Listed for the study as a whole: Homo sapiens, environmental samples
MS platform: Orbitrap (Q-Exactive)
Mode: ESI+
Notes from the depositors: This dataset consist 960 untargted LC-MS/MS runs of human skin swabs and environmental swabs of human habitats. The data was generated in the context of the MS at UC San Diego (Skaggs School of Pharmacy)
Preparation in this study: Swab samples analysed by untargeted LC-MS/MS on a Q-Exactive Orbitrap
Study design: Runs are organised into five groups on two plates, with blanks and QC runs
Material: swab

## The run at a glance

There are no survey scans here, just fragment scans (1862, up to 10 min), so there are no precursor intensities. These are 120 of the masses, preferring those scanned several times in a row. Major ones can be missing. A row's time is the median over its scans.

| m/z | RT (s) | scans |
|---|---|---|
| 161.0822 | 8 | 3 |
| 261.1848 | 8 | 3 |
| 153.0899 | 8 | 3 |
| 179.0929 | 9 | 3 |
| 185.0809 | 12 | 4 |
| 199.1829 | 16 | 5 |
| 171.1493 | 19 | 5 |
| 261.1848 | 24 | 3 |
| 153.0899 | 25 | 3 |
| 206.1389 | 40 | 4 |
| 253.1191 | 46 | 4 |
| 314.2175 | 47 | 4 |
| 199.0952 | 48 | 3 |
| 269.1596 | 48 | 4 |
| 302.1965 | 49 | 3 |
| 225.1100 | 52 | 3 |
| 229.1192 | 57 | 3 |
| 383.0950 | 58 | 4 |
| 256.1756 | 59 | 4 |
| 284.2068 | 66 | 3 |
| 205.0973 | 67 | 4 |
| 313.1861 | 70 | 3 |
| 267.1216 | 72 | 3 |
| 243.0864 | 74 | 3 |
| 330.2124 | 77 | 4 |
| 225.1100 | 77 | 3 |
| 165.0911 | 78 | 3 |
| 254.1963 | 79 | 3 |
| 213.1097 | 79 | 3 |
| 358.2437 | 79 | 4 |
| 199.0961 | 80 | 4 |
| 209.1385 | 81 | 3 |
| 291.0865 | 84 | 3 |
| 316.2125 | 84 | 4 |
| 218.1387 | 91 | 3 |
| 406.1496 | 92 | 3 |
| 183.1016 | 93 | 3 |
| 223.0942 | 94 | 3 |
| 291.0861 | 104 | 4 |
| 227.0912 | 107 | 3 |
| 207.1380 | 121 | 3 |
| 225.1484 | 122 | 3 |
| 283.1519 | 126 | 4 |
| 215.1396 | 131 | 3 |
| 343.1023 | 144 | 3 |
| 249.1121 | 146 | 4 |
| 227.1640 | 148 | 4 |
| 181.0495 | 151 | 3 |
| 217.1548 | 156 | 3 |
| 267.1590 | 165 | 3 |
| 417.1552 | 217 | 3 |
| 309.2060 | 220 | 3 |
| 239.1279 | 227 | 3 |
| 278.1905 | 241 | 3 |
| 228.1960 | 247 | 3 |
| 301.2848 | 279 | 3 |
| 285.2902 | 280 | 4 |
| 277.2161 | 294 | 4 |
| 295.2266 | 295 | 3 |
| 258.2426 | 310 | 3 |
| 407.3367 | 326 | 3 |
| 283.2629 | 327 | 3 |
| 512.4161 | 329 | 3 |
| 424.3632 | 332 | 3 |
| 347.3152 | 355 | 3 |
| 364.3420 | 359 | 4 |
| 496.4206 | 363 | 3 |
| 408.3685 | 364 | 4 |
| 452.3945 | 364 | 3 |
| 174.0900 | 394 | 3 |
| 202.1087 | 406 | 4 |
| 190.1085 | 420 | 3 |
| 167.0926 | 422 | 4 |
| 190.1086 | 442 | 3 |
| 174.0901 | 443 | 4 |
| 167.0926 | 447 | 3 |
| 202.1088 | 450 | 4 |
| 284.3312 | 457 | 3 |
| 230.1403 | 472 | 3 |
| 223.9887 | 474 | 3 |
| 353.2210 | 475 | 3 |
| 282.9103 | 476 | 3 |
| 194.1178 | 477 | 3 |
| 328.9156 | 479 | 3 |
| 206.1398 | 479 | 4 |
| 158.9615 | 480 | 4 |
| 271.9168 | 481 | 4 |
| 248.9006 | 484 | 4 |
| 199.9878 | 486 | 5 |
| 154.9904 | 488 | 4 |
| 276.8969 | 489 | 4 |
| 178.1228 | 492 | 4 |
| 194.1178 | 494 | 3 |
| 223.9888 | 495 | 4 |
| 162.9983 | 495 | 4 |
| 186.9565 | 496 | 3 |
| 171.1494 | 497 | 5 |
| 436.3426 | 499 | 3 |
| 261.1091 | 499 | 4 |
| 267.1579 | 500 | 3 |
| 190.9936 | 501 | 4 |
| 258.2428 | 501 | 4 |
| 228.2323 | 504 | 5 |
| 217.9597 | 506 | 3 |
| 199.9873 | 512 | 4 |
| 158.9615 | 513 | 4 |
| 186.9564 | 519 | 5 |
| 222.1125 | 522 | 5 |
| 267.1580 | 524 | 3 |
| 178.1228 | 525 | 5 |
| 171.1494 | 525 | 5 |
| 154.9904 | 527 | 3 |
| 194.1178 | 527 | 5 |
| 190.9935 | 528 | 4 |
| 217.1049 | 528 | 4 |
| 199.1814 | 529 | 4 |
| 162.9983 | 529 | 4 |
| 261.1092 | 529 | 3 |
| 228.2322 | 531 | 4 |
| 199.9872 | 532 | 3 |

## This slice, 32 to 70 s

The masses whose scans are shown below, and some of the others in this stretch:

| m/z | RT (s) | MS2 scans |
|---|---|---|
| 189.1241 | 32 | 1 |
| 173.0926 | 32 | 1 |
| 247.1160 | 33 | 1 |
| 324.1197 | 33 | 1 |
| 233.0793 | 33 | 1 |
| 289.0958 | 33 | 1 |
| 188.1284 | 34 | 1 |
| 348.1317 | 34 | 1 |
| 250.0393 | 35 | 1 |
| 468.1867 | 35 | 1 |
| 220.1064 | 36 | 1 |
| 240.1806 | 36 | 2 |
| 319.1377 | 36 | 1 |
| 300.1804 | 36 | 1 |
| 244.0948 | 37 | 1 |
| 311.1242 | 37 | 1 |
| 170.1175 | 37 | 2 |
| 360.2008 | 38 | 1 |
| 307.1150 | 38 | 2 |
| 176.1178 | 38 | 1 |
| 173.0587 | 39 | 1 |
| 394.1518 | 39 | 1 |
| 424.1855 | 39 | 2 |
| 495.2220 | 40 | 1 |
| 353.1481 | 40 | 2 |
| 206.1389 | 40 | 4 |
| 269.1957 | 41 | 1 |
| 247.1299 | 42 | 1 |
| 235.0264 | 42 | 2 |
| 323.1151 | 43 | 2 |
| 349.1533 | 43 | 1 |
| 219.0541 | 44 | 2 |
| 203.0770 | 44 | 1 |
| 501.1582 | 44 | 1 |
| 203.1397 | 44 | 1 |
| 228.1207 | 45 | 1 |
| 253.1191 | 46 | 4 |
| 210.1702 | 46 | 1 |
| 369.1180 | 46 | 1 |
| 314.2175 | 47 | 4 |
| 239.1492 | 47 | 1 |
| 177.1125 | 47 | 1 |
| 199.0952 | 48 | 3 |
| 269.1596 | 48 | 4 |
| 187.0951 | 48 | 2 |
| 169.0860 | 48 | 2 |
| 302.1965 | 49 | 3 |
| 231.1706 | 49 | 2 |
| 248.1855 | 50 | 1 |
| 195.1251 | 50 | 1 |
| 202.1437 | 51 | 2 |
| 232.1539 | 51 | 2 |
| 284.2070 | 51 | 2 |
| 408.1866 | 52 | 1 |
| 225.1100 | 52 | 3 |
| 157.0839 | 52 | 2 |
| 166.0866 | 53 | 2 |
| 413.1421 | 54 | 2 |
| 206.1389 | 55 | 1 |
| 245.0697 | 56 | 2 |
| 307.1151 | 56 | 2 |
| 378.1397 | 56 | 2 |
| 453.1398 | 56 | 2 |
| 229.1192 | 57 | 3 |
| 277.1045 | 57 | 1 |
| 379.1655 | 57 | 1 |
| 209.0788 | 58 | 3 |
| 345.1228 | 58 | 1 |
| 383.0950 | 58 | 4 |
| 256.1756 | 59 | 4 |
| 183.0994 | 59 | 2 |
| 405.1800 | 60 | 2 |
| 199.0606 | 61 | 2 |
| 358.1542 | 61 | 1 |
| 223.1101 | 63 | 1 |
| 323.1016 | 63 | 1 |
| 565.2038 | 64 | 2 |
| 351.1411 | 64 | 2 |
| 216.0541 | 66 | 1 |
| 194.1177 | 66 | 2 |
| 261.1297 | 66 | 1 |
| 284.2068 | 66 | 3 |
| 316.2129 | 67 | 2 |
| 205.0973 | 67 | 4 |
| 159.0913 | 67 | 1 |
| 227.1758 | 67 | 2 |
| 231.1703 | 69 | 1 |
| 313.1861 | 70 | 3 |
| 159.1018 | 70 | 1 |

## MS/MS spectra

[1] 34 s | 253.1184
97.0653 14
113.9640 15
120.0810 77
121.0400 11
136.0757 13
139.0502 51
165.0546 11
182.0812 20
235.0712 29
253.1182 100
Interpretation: Likely formula C12H16N2O4 ([M+H]+, ion C12H17N2O4+). This scan alone may not settle the call.
Peak assignments: 253.1182: precursor | 182.0812: C9H12NO3+ (C3H5NO lost) | 165.0546: C9H9O3+ (C3H8N2O lost) | 139.0502: C6H7N2O2+ (C6H10O2 lost) | 136.0757: C8H10NO+ (C4H7NO3 lost) | 121.0400: C6H5N2O+ (C6H12O3 lost) | 120.0810: C8H10N+ (C4H7NO4 lost) | 97.0653: C6H9O+ (C6H8N2O3 lost)

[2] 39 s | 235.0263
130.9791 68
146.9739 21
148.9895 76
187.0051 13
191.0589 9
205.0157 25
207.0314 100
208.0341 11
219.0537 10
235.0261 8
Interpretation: Reads as iron adduct ion (FeC7H15O5+).

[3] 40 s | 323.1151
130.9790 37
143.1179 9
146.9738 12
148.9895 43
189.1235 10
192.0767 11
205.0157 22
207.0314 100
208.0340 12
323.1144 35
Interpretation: Fragments with one fitting formula: 143.1179 C7H15N2O+.

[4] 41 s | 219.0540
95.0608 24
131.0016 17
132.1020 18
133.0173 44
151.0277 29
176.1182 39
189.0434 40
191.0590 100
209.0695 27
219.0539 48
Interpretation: Reads as iron adduct ion (FeC5H15N4O2+). This scan alone may not settle the call.

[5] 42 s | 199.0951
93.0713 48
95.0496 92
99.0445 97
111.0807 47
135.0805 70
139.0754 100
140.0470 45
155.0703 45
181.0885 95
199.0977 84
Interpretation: Fragments with one fitting formula: 155.0703 C8H11O3+, 135.0805 C9H11O+, 111.0807 C7H11O+, 99.0445 C5H7O2+, 95.0496 C6H7O+.

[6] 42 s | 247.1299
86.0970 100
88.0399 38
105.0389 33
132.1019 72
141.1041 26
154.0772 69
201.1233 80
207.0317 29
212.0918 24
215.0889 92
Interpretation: Tentative composition C10H19N2O5+. This scan alone may not settle the call.

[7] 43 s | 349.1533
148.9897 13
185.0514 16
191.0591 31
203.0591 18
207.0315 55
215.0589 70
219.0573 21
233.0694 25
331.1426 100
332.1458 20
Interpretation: Likely metal adduct ion.

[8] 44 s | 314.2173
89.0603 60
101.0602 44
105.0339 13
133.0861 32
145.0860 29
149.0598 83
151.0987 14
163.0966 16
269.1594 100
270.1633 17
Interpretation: Tentative composition C13H32NO7+.
Peak assignments: 269.1594: C11H25O7+ (C2H7N lost) | 163.0966: C7H15O4+ | 151.0987: C9H13NO+• | 149.0598: C9H9O2+ | 145.0860: C7H13O3+ | 105.0339: C7H5O+ | 101.0602: C5H9O2+ | 89.0603: C4H9O2+

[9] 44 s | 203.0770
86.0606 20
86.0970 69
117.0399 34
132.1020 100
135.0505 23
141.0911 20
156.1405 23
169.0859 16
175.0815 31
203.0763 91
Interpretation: Mass differences fit CO to 175.0815. Fragments with one fitting formula: 132.1020 C6H14NO2+.

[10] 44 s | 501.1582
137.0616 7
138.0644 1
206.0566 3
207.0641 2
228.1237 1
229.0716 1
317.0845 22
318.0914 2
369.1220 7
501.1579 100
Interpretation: Tentative composition C20H30NaO13+. This scan alone may not settle the call.
Chance of each structure for C20H30O13 [M+Na]+: 14% Kelampayoside A, COc1cc(OC2OC(COC3OCC(O)(CO)C3O)C(O)C(O)C2O)cc(OC)c1OC | 3% COc1cc(OC2OC(COC3OCC(O)C(O)C3O)C(O)C(O)C2O)cc(OC)c1OC | 83% other
Peak assignments: 501.1579: precursor | 317.0845: C11H18NaO9+ (C9H12O4 lost) | 229.0716: C10H13O6+

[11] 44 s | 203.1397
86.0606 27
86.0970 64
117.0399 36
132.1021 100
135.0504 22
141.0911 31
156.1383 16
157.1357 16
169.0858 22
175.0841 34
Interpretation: Tentative composition C9H19N2O3+. Likely class: Carboxylic acids and derivatives.
Chance of each structure for C9H18N2O3 [M+H]+: 26% Ala-Leu, CC(C)CC(NC(=O)C(C)N)C(=O)O | 11% Ala-Ile, CCC(C)C(NC(=O)C(C)N)C(=O)O | 63% other
Peak assignments: 141.0911: C8H13O2+ (CH6N2O lost) | 132.1021: C6H14NO2+ (C3H5NO lost) | 86.0970: C5H12N+ (C4H7NO3 lost) | 86.0606: C4H8NO+ (C5H11NO2 lost)

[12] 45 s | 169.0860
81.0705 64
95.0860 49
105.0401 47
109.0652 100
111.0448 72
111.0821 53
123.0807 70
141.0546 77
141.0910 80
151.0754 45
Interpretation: Precursor ion composition C9H13O3+; no structure assigned.
Peak assignments: 151.0754: C9H11O2+ (H2O lost) | 141.0910: C8H13O2+ (CO lost) | 141.0546: C7H9O3+ (C2H4 lost) | 123.0807: C8H11O+ (CH2O2 lost) | 111.0448: C6H7O2+ (C3H6O lost) | 109.0652: C7H9O+ (C2H4O2 lost) | 95.0860: C7H11+ (C2H2O3 lost) | 81.0705: C6H9+ (C3H4O3 lost)

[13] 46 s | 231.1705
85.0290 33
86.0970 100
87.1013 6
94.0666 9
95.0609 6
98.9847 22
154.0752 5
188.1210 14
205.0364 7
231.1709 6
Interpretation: Likely formula C11H22N2O3 ([M+H]+, ion C11H23N2O3+). Likely class: Carboxylic acids and derivatives.
Peak assignments: 231.1709: precursor | 95.0609: C5H7N2+ | 86.0970: C5H12N+ (C6H11NO3 lost) | 85.0290: C4H5O2+ (C7H18N2O lost)

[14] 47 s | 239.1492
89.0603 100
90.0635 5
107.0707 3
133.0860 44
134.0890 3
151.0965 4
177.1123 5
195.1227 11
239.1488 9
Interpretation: Ion formula C10H23O6+; adduct and structure open. Likely class: Organooxygen compounds. May be an in-source fragment.
Peak assignments: 239.1488: precursor | 195.1227: C8H19O5+ (C2H4O lost) | 177.1123: C8H17O4+ (C2H6O2 lost) | 89.0603: C4H9O2+ (C6H14O4 lost)

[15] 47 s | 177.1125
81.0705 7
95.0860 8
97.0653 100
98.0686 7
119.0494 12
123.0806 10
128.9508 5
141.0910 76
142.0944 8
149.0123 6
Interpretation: Likely formula C8H16O4 ([M+H]+, ion C8H17O4+).
Chance of each structure for C8H16O4 [M+H]+: 18% CC(O)C1(O)CCC(O)OC1C (in silico) | 4% 2,3-Dihydropyrenophorolic acid, CC(O)CCC(O)CCC(=O)O | 78% other
Peak assignments: 141.0910: C8H13O2+ (2 H2O lost) | 123.0806: C8H11O+ (3 H2O lost) | 97.0653: C6H9O+ | 95.0860: C7H11+ | 81.0705: C6H9+

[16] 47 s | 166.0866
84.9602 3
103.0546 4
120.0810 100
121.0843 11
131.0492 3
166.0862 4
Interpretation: Ion formula C9H12NO2+; adduct and structure open. Likely class: Carboxylic acids and derivatives.
Peak assignments: 166.0862: precursor | 120.0810: C8H10N+ (CH2O2 lost)

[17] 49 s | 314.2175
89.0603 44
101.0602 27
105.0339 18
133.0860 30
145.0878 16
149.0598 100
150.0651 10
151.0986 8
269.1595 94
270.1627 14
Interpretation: Likely formula C13H28O7 ([M+NH4]+, ion C13H32NO7+).
Peak assignments: 269.1595: C11H25O7+ (C2H7N lost) | 149.0598: C9H9O2+ | 105.0339: C7H5O+ | 101.0602: C5H9O2+ | 89.0603: C4H9O2+

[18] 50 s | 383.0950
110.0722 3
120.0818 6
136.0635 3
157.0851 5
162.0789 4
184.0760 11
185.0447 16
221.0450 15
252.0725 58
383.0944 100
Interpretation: Tentative composition C15H20NaO10+.

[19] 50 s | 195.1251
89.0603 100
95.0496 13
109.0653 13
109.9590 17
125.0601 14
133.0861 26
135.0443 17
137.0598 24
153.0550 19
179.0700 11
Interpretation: Fragments with one fitting formula: 125.0601 C7H9O2+, 89.0603 C4H9O2+.

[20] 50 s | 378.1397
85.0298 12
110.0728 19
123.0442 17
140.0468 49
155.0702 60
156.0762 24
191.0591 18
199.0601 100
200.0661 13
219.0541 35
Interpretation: Tentative composition C15H24NO10+. Another ion of the same compound would help confirm this.
Peak assignments: 199.0601: C9H11O5+ (C6H13NO5 lost) | 155.0702: C8H11O3+ | 140.0468: C7H8O3+• | 123.0442: C7H7O2+

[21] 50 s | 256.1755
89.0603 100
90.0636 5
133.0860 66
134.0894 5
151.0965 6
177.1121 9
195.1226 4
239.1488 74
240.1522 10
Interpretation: C10H22O6, seen as [M+NH4]+; assigned to pentaethylene glycol, OCCOCCOCCOCCOCCO. Likely class: Organooxygen compounds.
Chance of each structure for C10H22O6 [M+NH4]+: 91% pentaethylene glycol, OCCOCCOCCOCCOCCO | 9% other
Peak assignments: 239.1488: C10H23O6+ (NH3 lost) | 195.1226: C8H19O5+ (C2H7NO lost) | 177.1121: C8H17O4+ | 151.0965: C6H15O4+ (C4H11NO2 lost) | 89.0603: C4H9O2+

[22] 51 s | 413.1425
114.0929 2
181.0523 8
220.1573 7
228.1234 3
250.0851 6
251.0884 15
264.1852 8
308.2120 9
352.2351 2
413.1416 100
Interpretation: Ion formula C17H26NaO10+; adduct and structure open. This scan alone may not settle the call.

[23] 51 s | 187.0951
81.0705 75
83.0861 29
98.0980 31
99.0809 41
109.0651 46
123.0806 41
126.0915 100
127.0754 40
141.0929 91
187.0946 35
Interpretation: Fragments with one fitting formula: 127.0754 C7H11O2+, 126.0915 C7H12NO+, 123.0806 C8H11O+, 109.0651 C7H9O+, 99.0809 C6H11O+, 83.0861 C6H11+.

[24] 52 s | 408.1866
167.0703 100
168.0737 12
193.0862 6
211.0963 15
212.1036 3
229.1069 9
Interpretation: Tentatively COc1cc(CC(O)CO)cc(OC)c1OC1OC(CO)C(O)C(O)C1O or a related isomer (C17H26O10, [M+NH4]+).
Peak assignments: 229.1069: C11H17O5+ (C6H13NO5 lost) | 211.0963: C11H15O4+ (C6H15NO6 lost) | 193.0862: C11H13O3+ | 167.0703: C9H11O3+

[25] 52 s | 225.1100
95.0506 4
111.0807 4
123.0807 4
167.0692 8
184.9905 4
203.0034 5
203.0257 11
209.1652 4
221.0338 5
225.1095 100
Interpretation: Tentative composition C10H18NaO4+.

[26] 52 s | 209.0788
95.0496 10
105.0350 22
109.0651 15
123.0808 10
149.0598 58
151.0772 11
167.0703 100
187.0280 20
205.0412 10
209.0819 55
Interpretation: Fragments with one fitting formula: 123.0808 C8H11O+, 109.0651 C7H9O+, 95.0496 C6H7O+.

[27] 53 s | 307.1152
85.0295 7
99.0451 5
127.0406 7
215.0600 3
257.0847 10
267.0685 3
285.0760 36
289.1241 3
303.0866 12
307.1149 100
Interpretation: Ion formula C11H24KO7+; adduct and structure open. Another ion of the same compound would help confirm this.

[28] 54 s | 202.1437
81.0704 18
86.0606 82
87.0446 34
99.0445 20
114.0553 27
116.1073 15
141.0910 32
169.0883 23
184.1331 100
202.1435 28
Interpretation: Likely formula C10H19NO3 ([M+H]+, ion C10H20NO3+).
Peak assignments: 202.1435: precursor | 184.1331: C10H18NO2+ (H2O lost) | 141.0910: C8H13O2+ (C2H7NO lost) | 116.1073: C6H14NO+ (C4H6O2 lost) | 114.0553: C5H8NO2+ (C5H12O lost) | 99.0445: C5H7O2+ (C5H13NO lost) | 87.0446: C4H7O2+ (C6H13NO lost) | 86.0606: C4H8NO+ (C6H12O2 lost) | 81.0704: C6H9+ (C4H11NO3 lost)

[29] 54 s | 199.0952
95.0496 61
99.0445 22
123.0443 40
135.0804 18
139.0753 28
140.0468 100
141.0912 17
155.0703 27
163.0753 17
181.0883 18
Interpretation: Mass differences fit 2 H2O to 163.0753, C2H4O2 to 139.0753, CH2O2 + H2O to 135.0804. Fragments with one fitting formula: 155.0703 C8H11O3+, 141.0912 C8H13O2+, 135.0804 C9H11O+, 123.0443 C7H7O2+, 99.0445 C5H7O2+, 95.0496 C6H7O+.

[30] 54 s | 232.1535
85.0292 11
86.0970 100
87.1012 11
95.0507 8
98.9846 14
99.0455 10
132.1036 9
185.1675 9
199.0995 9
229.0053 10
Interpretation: Ion formula C11H22NO4+; adduct and structure open. Likely class: Carboxylic acids and derivatives.
Peak assignments: 86.0970: C5H12N+ (C6H10O4 lost) | 85.0292: C4H5O2+ (C7H17NO2 lost)

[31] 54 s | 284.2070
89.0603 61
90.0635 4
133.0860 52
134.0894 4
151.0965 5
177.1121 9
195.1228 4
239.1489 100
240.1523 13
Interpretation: [M+NH4]+ of C12H26O6; best candidate, uncertain: 3,6,9,12,15-Pentaoxaheptadecan-1-ol, CCOCCOCCOCCOCCOCCO. Likely class: Organooxygen compounds.
Chance of each structure for C12H26O6 [M+NH4]+: 55% 3,6,9,12,15-Pentaoxaheptadecan-1-ol, CCOCCOCCOCCOCCOCCO | 45% other
Peak assignments: 239.1489: C10H23O6+ (C2H7N lost) | 151.0965: C6H15O4+ (C6H15NO2 lost) | 89.0603: C4H9O2+

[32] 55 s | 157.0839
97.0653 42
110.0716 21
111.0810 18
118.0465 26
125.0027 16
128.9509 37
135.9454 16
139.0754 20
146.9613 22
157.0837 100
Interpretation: Tentative composition C6H14NaO3+. The call may need more than this one scan.

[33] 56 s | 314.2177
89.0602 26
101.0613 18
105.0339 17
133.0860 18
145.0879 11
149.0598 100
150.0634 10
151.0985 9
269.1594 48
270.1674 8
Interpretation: Likely formula C13H28O7 ([M+NH4]+, ion C13H32NO7+).
Peak assignments: 269.1594: C11H25O7+ (C2H7N lost) | 149.0598: C9H9O2+ | 105.0339: C7H5O+ | 89.0602: C4H9O2+

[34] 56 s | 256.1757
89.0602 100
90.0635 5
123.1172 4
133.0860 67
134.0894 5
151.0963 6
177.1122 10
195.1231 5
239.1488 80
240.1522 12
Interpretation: C10H22O6, seen as [M+NH4]+; assigned to pentaethylene glycol, OCCOCCOCCOCCOCCO. Likely class: Organooxygen compounds.
Chance of each structure for C10H22O6 [M+NH4]+: 90% pentaethylene glycol, OCCOCCOCCOCCOCCO | 10% other
Peak assignments: 239.1488: C10H23O6+ (NH3 lost) | 195.1231: C8H19O5+ (C2H7NO lost) | 177.1122: C8H17O4+ | 151.0963: C6H15O4+ (C4H11NO2 lost) | 89.0602: C4H9O2+

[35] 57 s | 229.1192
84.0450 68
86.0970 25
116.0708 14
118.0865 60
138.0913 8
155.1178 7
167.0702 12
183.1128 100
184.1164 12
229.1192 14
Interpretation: Likely formula C10H16N2O4 ([M+H]+, ion C10H17N2O4+). Likely class: Carboxylic acids and derivatives. This scan alone may not settle the call.
Peak assignments: 229.1192: precursor | 183.1128: C9H15N2O2+ (CH2O2 lost) | 167.0702: C9H11O3+ (CH6N2O lost) | 155.1178: C8H15N2O+ (C2H2O3 lost) | 138.0913: C8H12NO+ (C2H5NO3 lost) | 118.0865: C5H12NO2+ (C5H5NO2 lost) | 116.0708: C5H10NO2+ (C5H7NO2 lost) | 86.0970: C5H12N+ (C5H5NO4 lost) | 84.0450: C4H6NO+ (C6H11NO3 lost)

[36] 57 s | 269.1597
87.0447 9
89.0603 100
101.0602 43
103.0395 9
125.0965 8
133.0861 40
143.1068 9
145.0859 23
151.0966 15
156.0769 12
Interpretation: Likely formula C11H24O7 ([M+H]+, ion C11H25O7+).
Peak assignments: 151.0966: C6H15O4+ (C5H10O3 lost) | 145.0859: C7H13O3+ | 143.1068: C8H15O2+ | 125.0965: C8H13O+ | 103.0395: C4H7O3+ | 101.0602: C5H9O2+ | 89.0603: C4H9O2+ (C7H16O5 lost) | 87.0447: C4H7O2+

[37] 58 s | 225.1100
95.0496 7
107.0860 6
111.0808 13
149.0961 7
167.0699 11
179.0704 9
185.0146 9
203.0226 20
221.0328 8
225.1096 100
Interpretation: Likely formula C10H18O4 ([M+Na]+, ion C10H18NaO4+).

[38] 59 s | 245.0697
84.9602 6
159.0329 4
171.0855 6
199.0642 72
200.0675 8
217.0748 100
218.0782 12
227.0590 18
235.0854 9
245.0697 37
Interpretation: Likely metal adduct ion.

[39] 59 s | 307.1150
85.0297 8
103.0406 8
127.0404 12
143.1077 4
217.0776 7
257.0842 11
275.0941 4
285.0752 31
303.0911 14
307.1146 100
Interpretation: Tentative composition C11H24KO7+. Another ion of the same compound would help confirm this.

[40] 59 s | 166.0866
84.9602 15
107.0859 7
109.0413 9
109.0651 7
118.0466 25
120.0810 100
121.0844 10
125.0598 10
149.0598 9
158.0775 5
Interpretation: Ion formula C9H12NO2+; adduct and structure open. May be an in-source fragment.
Peak assignments: 149.0598: C9H9O2+ (NH3 lost) | 125.0598: C7H9O2+ (C2H3N lost) | 120.0810: C8H10N+ (CH2O2 lost) | 109.0651: C7H9O+ (C2H3NO lost) | 107.0859: C8H11+ (CHNO2 lost)

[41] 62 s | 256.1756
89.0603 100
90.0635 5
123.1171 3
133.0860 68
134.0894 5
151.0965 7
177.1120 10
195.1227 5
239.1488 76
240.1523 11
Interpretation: C10H22O6, seen as [M+NH4]+; assigned to pentaethylene glycol, OCCOCCOCCOCCOCCO. Likely class: Organooxygen compounds.
Chance of each structure for C10H22O6 [M+NH4]+: 91% pentaethylene glycol, OCCOCCOCCOCCOCCO | 9% other
Peak assignments: 239.1488: C10H23O6+ (NH3 lost) | 195.1227: C8H19O5+ (C2H7NO lost) | 177.1120: C8H17O4+ | 151.0965: C6H15O4+ (C4H11NO2 lost) | 89.0603: C4H9O2+

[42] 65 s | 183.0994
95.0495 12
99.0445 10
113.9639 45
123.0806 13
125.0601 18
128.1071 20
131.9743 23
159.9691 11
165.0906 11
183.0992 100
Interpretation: Fragments with one fitting formula: 125.0601 C7H9O2+.

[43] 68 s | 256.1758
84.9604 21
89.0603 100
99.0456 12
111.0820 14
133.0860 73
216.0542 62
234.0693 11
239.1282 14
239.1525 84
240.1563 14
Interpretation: [M+NH4]+ of C10H22O6; best candidate, uncertain: pentaethylene glycol, OCCOCCOCCOCCOCCO.

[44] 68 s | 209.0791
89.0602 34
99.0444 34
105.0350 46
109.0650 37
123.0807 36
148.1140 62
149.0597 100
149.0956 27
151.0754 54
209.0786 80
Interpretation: Tentative composition C9H14NaO4+. This scan alone may not settle the call.

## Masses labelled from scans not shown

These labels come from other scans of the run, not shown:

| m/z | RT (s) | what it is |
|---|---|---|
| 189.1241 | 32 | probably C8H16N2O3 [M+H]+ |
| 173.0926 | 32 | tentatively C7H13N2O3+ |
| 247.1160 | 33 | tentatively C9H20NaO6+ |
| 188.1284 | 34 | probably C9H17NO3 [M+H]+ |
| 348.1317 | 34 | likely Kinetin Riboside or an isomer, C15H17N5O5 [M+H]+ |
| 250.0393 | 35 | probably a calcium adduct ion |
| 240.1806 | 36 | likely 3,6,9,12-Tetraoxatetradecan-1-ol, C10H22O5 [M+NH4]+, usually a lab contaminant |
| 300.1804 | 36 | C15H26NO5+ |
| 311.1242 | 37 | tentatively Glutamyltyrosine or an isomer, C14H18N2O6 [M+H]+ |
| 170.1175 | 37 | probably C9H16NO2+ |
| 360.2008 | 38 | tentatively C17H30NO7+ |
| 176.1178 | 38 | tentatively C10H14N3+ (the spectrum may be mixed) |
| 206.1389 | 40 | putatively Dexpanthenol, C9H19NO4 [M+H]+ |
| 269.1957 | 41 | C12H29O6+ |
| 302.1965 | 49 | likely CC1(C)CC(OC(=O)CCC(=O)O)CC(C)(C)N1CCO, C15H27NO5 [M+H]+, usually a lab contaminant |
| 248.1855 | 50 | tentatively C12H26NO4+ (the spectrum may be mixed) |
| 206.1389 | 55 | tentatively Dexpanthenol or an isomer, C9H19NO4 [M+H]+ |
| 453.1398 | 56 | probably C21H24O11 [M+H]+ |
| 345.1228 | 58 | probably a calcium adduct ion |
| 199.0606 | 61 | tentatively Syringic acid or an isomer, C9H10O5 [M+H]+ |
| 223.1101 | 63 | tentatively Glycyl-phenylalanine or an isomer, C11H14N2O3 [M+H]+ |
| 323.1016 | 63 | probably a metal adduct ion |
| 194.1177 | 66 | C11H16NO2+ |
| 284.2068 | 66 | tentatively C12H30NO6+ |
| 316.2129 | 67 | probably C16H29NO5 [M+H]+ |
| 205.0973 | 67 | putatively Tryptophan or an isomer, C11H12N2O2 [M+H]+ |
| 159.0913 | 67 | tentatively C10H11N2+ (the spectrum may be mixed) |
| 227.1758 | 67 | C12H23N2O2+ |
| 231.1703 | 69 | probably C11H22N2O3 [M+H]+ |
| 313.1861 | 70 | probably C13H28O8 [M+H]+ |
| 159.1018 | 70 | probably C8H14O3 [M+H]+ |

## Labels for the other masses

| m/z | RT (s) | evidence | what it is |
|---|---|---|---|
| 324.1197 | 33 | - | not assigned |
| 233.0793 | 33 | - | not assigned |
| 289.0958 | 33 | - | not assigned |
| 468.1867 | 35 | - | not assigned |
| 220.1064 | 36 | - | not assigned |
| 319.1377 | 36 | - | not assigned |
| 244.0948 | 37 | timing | probably [M+K]+ of the molecule that gives 206.1389 (putatively Dexpanthenol) |
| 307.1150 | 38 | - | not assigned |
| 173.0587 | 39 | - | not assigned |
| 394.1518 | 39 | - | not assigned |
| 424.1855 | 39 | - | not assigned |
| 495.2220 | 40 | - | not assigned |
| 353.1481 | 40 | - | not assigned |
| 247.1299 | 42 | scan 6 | tentatively C10H19N2O5+ |
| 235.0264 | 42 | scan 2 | probably an iron adduct ion |
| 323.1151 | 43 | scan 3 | not assigned |
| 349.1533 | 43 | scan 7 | probably a metal adduct ion |
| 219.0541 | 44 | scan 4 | probably an iron adduct ion |
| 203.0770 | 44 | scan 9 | not assigned |
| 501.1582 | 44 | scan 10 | tentatively C20H30NaO13+ |
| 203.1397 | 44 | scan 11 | tentatively C9H19N2O3+ |
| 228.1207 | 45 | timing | probably [M+Na]+ of the molecule that gives 206.1389 (putatively Dexpanthenol) |
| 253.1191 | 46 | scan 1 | probably C12H16N2O4 [M+H]+ |
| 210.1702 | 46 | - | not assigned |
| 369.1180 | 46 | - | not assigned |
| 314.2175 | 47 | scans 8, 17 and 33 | probably C13H28O7 [M+NH4]+ |
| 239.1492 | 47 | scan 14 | C10H23O6+ |
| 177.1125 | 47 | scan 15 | probably C8H16O4 [M+H]+ |
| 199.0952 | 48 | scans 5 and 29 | not assigned |
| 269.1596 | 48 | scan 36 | probably C11H24O7 [M+H]+ |
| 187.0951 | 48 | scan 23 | not assigned |
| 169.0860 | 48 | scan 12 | C9H13O3+ |
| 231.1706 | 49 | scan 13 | probably C11H22N2O3 [M+H]+ |
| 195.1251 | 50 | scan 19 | not assigned |
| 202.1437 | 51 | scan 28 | probably C10H19NO3 [M+H]+ |
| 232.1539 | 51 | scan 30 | C11H22NO4+ |
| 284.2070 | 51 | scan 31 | tentatively 3,6,9,12,15-Pentaoxaheptadecan-1-ol, C12H26O6 [M+NH4]+, usually a lab contaminant |
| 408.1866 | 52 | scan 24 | tentatively COc1cc(CC(O)CO)cc(OC)c1OC1OC(CO)C(O)C(O)C1O or an isomer, C17H26O10 [M+NH4]+ |
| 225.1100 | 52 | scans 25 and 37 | probably C10H18O4 [M+Na]+ |
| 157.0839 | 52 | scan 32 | tentatively C6H14NaO3+ |
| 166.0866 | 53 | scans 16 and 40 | C9H12NO2+ |
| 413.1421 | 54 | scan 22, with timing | probably [M+Na]+ of the molecule that gives 408.1866 (tentatively COc1cc(CC(O)CO)cc(OC)c1OC1OC(CO)C(O)C(O)C1O or an isomer) |
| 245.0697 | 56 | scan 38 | probably a metal adduct ion |
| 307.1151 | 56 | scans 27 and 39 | probably C11H24KO7+ |
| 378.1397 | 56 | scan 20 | tentatively C15H24NO10+ |
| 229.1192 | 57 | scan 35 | probably C10H16N2O4 [M+H]+ |
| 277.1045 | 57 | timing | probably [M+K]+ of the molecule that gives 256.1756 (pentaethylene glycol), usually a lab contaminant |
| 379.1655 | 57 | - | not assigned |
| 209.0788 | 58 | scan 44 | tentatively C9H14NaO4+ |
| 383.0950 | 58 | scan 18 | tentatively C15H20NaO10+ |
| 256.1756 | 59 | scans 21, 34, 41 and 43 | pentaethylene glycol, C10H22O6 [M+NH4]+, usually a lab contaminant |
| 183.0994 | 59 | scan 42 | not assigned |
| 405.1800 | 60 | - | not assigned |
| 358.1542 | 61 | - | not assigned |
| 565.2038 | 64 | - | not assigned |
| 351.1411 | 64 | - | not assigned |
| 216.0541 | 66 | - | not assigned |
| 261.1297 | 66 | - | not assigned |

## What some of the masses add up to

- At 40 s, 3 masses probably come from one molecule, putatively Dexpanthenol (C9H19NO4): 206.1389 [M+H]+, 228.1207 [M+Na]+ and 244.0948 [M+K]+.
- At 52 s, 2 masses probably come from one molecule, tentatively COc1cc(CC(O)CO)cc(OC)c1OC1OC(CO)C(O)C(O)C1O or an isomer (C17H26O10): 408.1866 [M+NH4]+ and 413.1421 [M+Na]+.
- At 59 s, 2 masses probably come from one molecule, pentaethylene glycol (C10H22O6), usually a lab contaminant: 256.1756 [M+NH4]+ and 277.1045 [M+K]+.